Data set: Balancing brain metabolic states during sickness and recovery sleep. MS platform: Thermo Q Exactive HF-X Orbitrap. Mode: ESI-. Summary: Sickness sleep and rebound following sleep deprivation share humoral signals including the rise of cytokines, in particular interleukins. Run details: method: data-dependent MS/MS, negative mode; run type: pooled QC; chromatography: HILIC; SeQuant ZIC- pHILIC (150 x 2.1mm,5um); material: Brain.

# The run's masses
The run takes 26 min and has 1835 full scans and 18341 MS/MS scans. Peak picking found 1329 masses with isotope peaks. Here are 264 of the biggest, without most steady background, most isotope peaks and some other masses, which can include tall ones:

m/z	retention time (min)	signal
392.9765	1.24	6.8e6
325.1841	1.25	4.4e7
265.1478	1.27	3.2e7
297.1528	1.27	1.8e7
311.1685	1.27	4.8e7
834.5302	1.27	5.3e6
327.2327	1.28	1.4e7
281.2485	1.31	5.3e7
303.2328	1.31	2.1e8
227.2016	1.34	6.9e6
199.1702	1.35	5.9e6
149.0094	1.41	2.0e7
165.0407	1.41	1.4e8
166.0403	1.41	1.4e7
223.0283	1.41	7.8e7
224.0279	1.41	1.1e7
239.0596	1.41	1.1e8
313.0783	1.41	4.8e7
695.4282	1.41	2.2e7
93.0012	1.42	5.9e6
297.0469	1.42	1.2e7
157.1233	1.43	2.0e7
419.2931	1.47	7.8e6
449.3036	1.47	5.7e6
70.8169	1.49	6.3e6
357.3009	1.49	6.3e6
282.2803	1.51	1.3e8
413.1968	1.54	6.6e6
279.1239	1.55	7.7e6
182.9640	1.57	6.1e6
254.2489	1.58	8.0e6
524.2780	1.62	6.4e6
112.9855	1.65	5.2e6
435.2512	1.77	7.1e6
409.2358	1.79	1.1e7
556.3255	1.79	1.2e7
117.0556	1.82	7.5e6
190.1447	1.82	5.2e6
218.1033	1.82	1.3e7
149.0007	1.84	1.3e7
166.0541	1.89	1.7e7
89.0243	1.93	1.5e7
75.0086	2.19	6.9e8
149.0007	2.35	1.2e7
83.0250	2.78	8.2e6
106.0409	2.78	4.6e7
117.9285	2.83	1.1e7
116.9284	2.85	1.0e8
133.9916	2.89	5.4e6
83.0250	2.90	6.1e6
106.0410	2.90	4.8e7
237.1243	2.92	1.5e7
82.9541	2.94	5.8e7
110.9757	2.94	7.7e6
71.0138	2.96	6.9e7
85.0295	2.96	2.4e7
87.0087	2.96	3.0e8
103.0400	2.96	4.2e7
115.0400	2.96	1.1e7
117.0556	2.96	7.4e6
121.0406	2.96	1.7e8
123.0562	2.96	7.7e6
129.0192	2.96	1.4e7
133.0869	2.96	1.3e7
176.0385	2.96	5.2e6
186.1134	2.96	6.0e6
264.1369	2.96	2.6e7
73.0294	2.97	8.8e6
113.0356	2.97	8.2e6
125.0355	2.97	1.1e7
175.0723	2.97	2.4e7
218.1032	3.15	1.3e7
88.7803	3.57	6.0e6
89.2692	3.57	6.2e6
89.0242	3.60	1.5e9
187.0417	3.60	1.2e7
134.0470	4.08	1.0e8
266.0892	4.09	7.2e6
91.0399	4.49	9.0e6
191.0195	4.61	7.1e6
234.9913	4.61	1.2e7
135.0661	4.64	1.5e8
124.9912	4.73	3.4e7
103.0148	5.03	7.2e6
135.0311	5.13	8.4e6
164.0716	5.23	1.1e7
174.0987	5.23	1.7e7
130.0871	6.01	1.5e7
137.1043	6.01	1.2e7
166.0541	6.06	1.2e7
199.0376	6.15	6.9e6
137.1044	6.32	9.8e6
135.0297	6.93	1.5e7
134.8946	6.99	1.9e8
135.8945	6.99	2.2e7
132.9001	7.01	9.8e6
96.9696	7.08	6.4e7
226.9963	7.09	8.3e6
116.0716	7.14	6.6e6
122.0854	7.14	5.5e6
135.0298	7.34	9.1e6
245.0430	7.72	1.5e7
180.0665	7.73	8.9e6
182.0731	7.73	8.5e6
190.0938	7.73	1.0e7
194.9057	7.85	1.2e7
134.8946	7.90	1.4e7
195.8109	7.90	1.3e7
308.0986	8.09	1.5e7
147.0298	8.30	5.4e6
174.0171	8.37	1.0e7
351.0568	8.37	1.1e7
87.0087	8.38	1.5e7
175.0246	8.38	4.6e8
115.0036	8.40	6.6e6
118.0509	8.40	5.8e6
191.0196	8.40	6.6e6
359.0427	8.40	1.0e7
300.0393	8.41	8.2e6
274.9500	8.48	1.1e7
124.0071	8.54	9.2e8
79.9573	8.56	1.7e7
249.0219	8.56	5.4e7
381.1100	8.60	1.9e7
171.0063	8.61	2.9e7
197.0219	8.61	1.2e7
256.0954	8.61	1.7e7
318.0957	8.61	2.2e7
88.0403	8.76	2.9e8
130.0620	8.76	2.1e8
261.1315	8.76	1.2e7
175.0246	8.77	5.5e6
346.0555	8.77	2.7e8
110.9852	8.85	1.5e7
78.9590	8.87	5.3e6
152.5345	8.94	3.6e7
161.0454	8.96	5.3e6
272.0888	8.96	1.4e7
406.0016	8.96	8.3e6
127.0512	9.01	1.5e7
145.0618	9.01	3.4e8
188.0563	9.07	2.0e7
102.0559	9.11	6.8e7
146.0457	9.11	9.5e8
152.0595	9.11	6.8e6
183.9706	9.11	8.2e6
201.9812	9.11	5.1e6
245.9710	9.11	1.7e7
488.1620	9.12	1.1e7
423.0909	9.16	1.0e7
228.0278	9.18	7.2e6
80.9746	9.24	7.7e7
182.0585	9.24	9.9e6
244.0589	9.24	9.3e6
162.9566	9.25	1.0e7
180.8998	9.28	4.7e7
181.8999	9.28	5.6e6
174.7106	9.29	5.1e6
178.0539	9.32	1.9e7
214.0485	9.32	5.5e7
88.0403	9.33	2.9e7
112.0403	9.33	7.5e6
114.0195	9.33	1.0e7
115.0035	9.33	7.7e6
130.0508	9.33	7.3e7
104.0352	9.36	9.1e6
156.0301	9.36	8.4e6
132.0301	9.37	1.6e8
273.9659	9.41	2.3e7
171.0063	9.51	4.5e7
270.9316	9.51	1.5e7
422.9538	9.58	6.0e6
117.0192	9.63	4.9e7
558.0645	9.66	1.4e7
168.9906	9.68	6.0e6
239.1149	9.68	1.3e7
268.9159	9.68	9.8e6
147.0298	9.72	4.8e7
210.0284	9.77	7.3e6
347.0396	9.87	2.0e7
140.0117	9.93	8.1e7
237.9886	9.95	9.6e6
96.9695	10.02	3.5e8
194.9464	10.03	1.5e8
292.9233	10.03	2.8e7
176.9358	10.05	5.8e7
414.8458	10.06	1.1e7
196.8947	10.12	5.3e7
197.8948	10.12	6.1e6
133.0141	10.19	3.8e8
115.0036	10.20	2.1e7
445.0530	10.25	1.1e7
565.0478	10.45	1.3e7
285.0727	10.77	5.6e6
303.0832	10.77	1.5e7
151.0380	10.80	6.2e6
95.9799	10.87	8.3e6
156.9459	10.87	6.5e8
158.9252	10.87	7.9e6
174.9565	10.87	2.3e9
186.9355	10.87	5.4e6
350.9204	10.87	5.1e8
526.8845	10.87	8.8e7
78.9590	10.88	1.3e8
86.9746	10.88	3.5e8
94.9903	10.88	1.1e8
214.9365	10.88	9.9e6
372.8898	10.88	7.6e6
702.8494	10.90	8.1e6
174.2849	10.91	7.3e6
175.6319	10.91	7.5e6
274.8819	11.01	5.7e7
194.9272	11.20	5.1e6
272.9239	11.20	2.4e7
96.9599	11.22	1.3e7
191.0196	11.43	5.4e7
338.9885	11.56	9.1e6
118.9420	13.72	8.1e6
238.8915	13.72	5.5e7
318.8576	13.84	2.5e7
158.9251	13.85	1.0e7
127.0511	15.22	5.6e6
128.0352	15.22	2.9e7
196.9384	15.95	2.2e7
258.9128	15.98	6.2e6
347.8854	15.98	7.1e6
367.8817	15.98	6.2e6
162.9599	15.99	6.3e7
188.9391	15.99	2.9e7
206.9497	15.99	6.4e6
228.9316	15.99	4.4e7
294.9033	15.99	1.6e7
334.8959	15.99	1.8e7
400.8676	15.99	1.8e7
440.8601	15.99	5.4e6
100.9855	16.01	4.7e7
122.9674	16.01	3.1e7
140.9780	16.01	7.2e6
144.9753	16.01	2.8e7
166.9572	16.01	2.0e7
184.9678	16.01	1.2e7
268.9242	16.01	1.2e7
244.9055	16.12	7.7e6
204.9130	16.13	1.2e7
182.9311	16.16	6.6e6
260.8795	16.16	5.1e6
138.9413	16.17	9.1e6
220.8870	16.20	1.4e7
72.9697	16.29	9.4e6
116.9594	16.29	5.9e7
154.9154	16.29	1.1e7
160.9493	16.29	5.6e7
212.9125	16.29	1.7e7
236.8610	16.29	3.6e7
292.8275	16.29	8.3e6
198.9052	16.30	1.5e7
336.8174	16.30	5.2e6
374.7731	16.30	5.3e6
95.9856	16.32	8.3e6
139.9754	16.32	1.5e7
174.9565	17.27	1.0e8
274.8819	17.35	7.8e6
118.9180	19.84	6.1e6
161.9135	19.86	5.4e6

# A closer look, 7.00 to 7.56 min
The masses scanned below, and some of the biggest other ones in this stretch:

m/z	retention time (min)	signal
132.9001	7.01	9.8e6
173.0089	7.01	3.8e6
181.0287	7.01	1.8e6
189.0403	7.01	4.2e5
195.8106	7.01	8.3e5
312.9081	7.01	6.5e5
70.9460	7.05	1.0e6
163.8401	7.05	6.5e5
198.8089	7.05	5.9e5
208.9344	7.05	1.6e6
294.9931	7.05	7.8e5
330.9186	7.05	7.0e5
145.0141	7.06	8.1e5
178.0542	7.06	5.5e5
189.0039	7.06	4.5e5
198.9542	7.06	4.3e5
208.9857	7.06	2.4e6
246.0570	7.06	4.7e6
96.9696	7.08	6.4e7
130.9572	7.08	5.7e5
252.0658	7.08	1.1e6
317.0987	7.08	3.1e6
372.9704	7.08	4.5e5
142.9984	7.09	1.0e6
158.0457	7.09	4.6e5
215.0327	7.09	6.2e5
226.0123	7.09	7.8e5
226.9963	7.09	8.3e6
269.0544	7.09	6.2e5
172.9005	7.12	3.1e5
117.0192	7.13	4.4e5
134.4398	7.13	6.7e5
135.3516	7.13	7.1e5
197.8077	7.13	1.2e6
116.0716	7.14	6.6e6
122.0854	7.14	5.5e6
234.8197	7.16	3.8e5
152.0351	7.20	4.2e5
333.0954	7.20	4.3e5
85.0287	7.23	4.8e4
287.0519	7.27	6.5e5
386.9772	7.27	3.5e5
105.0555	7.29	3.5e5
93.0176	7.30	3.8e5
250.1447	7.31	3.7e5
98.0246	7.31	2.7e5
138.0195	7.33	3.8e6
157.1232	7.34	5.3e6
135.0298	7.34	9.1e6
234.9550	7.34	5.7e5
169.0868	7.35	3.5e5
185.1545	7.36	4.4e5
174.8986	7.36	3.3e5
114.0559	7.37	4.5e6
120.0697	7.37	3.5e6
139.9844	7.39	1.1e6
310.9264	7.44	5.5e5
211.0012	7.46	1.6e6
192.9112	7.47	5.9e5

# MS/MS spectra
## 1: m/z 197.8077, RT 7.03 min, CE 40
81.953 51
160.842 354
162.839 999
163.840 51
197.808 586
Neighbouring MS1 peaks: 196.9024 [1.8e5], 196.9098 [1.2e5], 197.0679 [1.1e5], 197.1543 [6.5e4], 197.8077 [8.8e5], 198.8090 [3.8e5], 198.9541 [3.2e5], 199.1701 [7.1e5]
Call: Likely inorganic or metal-containing ion. This scan alone may not settle the call. Confidence 0.78.

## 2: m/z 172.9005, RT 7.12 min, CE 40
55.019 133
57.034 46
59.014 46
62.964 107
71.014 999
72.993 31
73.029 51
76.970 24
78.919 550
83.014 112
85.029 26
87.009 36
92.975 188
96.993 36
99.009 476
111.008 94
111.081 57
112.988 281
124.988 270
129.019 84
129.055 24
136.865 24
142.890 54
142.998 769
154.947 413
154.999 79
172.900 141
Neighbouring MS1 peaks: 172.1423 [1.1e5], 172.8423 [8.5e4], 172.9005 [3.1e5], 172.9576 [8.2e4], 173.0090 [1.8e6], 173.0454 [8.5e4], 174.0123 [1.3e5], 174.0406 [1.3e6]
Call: Formula: undetermined. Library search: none. The spectrum may be mixed.

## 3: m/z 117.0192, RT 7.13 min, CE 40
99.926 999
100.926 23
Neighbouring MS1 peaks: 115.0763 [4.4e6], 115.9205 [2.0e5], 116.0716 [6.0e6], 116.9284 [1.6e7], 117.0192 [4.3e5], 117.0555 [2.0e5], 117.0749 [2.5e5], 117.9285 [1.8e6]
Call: The ion is C4H5O4-. The spectrum may be mixed.

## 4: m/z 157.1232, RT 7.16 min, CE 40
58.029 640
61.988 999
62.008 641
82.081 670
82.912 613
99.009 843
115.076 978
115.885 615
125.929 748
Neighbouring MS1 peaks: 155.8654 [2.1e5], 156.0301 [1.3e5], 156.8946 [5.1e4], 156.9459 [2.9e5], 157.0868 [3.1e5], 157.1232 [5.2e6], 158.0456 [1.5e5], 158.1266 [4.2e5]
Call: The ion is C9H17O2-. Some main peaks are unassigned, so the spectrum may be mixed.

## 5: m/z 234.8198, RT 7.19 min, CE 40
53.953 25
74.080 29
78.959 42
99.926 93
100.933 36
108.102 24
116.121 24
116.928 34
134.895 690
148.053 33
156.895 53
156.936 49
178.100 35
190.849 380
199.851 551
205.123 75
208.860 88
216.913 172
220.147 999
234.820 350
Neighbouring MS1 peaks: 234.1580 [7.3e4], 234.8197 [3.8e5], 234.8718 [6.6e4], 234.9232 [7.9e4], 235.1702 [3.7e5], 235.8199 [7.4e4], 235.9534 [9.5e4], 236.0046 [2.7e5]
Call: Likely inorganic or metal-containing ion. Confidence 0.80. The spectrum may be mixed.

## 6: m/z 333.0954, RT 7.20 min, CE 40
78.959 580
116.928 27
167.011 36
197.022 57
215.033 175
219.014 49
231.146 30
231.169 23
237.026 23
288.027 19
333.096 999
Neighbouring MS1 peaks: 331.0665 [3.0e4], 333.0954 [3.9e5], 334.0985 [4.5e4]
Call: Ion C10H22O10P-, likely [M-H]- of C10H23O10P; structure open. Confidence 0.97. Class: Organic phosphoric acids and derivatives.
Peak assignments:
  333.096 C10H22O10P- precursor
  215.033 C5H12O7P-
  197.022 C5H10O6P-
  167.011 C4H8O5P-
  78.959 O3P-
Candidates for C10H23O10P [M-H]-, with the chance of each:
  O=P(O)(OCC(CO)(CO)CO)OCC(CO)(CO)CO: 49%
  something else: 51%

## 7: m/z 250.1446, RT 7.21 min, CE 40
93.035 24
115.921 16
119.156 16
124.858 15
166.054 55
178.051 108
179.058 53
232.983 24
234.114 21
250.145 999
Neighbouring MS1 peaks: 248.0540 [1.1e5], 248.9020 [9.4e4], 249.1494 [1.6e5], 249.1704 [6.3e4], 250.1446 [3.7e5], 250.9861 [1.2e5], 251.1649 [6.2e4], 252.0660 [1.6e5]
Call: Ion C14H20NO3-, likely [M-H]- of C14H21NO3; structure open. Confidence 0.85.
Peak assignments:
  250.145 C14H20NO3- precursor
  234.114 C13H16NO3-
  179.058 C9H9NO3-•
  178.051 C9H8NO3-
  93.035 C6H5O-

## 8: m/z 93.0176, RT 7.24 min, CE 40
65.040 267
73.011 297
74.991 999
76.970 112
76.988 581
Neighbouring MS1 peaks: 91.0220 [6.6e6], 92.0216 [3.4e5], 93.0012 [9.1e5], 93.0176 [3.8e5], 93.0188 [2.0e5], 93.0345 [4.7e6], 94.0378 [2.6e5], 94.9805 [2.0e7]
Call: Formula: undetermined. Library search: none. The spectrum may be mixed.

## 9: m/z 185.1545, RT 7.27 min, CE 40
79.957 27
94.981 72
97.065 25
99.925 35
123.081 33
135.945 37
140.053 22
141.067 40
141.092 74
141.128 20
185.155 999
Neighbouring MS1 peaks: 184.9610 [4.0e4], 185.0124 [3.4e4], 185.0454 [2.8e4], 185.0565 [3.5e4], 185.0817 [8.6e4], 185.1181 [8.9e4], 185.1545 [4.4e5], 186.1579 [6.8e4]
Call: A weak lead: FA 11:0, C11H22O2, [M-H]-.

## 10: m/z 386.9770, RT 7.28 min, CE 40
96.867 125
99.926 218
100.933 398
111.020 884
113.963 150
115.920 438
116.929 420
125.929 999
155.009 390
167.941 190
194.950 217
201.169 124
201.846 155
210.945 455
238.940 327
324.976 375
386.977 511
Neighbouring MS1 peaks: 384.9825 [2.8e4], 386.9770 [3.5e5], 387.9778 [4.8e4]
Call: Likely inorganic or metal-containing ion. Confidence 0.65.

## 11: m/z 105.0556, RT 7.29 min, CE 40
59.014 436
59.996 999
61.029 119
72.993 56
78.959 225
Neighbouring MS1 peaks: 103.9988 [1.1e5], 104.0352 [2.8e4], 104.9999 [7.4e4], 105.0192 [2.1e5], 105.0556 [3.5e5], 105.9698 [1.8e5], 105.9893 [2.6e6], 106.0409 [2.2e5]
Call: Tentative composition C4H9O3-. This ion alone may not settle the call. Some main peaks are unassigned, so the spectrum may be mixed.

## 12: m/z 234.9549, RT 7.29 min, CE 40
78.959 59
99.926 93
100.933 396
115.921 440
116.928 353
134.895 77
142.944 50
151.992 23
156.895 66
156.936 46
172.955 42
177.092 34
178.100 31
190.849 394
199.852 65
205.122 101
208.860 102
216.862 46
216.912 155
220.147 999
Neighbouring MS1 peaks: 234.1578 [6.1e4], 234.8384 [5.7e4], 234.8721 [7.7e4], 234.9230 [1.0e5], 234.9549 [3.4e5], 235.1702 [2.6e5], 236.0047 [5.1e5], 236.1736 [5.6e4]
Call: Likely inorganic or metal-containing ion. Confidence 0.80. The spectrum may be mixed.

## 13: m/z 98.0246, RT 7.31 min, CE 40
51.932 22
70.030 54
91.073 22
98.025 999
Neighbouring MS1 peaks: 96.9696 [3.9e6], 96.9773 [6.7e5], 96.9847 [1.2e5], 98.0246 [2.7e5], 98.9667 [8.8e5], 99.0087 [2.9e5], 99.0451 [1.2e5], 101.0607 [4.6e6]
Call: The ion is C4H4NO2-. Confidence 1.00.
Peak assignments:
  98.025 C4H4NO2- precursor
  70.030 C3H4NO-

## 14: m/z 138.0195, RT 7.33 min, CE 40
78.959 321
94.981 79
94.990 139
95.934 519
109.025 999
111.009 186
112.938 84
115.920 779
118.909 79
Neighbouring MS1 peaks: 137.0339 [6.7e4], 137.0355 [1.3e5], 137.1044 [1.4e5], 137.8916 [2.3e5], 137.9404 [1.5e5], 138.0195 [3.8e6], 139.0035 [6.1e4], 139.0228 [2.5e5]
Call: Precursor loses HCN to 111.009. By mass alone: 111.009 C5H3O3-. Formula: undetermined. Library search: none.

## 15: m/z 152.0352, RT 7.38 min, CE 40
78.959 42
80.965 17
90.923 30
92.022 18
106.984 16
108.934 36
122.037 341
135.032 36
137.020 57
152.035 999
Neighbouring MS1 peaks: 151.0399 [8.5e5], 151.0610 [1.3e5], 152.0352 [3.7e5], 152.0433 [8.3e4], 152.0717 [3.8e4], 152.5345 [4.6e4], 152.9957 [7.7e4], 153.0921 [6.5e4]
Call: Ion C7H6NO3-, likely [M-H]- of C7H7NO3; structure open.

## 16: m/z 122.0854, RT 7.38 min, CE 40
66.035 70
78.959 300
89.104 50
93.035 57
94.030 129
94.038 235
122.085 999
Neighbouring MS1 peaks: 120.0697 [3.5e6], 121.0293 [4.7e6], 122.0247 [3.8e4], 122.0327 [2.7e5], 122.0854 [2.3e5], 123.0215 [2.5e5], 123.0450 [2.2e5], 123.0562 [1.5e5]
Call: By mass alone: 66.035 C4H4N-. Formula: undetermined. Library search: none. The spectrum may be mixed.

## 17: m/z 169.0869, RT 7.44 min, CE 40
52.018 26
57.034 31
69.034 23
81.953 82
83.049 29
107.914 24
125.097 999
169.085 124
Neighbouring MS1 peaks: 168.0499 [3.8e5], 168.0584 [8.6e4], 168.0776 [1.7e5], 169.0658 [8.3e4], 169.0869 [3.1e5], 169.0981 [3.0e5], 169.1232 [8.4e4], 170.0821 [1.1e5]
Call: Ion C9H13O3-, likely [M-H]- of C9H14O3; structure open. This scan alone may not settle the call. Confidence 0.90. The spectrum may be mixed.
Peak assignments:
  169.085 C9H13O3- precursor
  125.097 C8H13O-
Candidates for C9H14O3 [M-H]-, with the chance of each:
  CC(=O)C1CC(C(=O)O)C1(C)C: 13%
  2,2-dimethyl-4-oxocyclohexane-1-carboxylic acid, CC1(C)CC(=O)CCC1C(=O)O: 7%
  3,3-dimethyl-4-oxocyclohexane-1-carboxylic acid, CC1(C)CC(C(=O)O)CCC1=O: 4%
  2,2-dimethyl-5-oxocyclohexane-1-carboxylic acid, CC1(C)CCC(=O)CC1C(=O)O: 4%
  1-methyl-2-oxabicyclo[2.2.2]octane-3-carboxylic acid, CC12CCC(CC1)C(C(=O)O)O2: 3%
  something else: 69%

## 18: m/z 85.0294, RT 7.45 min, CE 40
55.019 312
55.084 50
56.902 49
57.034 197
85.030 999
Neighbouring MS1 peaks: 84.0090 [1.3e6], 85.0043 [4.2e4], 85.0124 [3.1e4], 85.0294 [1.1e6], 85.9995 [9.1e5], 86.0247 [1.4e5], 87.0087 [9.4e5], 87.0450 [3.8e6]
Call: Ion C4H5O2-, likely [M-H]- of C4H6O2; structure open. Confidence 0.89.
Peak assignments:
  85.030 C4H5O2- precursor
  57.034 C3H5O-
  55.019 C3H3O-
Candidates for C4H6O2 [M-H]-, with the chance of each:
  Methacrylic acid, C=C(C)C(=O)O: 24%
  Cyclopropane carboxylic acid, O=C(O)C1CC1: 8%
  3-methyl-2H-oxet-4-ol, CC1=C(O)OC1: 8%
  something else: 60%

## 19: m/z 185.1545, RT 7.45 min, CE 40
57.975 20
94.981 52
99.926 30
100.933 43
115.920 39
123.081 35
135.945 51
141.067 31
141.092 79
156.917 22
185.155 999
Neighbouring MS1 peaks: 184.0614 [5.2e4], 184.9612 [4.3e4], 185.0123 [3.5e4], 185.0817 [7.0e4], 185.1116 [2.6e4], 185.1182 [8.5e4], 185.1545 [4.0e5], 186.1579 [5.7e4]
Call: Ion C11H21O2-, likely [M-H]- of C11H22O2; structure open.

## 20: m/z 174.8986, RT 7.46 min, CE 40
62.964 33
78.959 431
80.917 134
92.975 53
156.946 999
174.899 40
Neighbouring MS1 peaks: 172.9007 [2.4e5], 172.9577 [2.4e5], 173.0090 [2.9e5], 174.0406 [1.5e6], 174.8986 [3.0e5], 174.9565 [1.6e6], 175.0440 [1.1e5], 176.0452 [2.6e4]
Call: Likely inorganic or metal-containing ion. Confidence 0.80. The spectrum may be mixed.

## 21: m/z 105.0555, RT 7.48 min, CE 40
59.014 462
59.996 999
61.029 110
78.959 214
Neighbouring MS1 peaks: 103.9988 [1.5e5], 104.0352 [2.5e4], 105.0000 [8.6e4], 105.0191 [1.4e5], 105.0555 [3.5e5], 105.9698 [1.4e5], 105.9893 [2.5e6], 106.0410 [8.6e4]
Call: The ion is C4H9O3-. Some main peaks are unassigned, so the spectrum may be mixed.

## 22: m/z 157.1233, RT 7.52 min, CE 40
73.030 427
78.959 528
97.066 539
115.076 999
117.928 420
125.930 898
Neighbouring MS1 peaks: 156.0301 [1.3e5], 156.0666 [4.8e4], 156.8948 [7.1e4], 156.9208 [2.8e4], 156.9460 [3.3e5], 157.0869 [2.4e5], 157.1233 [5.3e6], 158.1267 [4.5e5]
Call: Ion C9H17O2-, likely [M-H]- of C9H18O2; structure open. Confidence 0.95.
Peak assignments:
  115.076 C6H11O2-
  97.066 C6H9O-
  73.030 C3H5O2-
Candidates for C9H18O2 [M-H]-, with the chance of each:
  Propyl hexanoate, CCCCCC(=O)OCCC: 8%
  Isopropyl hexanoate, CCCCCC(=O)OC(C)C: 8%
  something else: 84%

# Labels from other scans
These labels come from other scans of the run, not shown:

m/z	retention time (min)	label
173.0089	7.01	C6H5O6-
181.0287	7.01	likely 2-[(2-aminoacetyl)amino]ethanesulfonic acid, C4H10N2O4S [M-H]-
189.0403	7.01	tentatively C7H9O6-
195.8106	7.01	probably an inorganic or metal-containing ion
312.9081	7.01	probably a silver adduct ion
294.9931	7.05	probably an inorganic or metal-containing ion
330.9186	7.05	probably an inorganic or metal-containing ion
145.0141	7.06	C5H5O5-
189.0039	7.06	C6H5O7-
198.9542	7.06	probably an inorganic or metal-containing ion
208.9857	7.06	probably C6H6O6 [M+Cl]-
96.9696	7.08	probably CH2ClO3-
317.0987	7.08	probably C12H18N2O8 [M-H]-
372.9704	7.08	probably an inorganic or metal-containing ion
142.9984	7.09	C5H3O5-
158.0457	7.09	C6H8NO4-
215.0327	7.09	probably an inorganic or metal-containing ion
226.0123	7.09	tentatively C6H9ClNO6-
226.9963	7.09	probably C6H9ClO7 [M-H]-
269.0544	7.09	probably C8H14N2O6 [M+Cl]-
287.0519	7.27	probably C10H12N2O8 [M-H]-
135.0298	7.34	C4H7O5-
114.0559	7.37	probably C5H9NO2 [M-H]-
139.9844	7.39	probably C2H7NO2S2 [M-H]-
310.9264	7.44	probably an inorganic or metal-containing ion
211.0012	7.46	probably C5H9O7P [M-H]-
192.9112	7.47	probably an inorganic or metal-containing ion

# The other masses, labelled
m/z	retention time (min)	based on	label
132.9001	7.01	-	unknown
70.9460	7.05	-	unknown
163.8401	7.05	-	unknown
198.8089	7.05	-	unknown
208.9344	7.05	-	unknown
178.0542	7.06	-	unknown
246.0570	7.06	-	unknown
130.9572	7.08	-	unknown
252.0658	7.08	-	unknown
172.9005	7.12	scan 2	unknown
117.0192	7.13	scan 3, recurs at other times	probably C4H5O4- (the spectrum may be mixed) (perhaps background, or a peak's tail)
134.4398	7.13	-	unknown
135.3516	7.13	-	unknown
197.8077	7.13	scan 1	probably an inorganic or metal-containing ion
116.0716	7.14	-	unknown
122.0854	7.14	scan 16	unknown
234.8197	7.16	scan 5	probably an inorganic or metal-containing ion
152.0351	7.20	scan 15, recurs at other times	probably C7H7NO3 [M-H]- (perhaps background, or a peak's tail)
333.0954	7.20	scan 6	probably C10H23O10P [M-H]-
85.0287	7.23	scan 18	probably C4H6O2 [M-H]-
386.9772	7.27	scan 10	probably an inorganic or metal-containing ion
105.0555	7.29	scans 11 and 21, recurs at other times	tentatively C4H9O3- (the spectrum may be mixed) (perhaps background, or a peak's tail)
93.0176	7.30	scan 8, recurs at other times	unknown (perhaps background, or a peak's tail)
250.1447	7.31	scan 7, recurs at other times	probably C14H21NO3 [M-H]- (perhaps background, or a peak's tail)
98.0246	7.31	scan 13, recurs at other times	C4H4NO2- (perhaps background, or a peak's tail)
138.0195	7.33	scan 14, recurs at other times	unknown (perhaps background, or a peak's tail)
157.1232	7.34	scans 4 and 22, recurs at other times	probably C9H18O2 [M-H]- (perhaps background, or a peak's tail)
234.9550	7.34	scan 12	probably an inorganic or metal-containing ion
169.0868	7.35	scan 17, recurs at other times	probably C9H14O3 [M-H]- (the spectrum may be mixed) (perhaps background, or a peak's tail)
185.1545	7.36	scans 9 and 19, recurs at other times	tentatively FA 11:0, C11H22O2 [M-H]- (perhaps background, or a peak's tail)
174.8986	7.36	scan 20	probably an inorganic or metal-containing ion
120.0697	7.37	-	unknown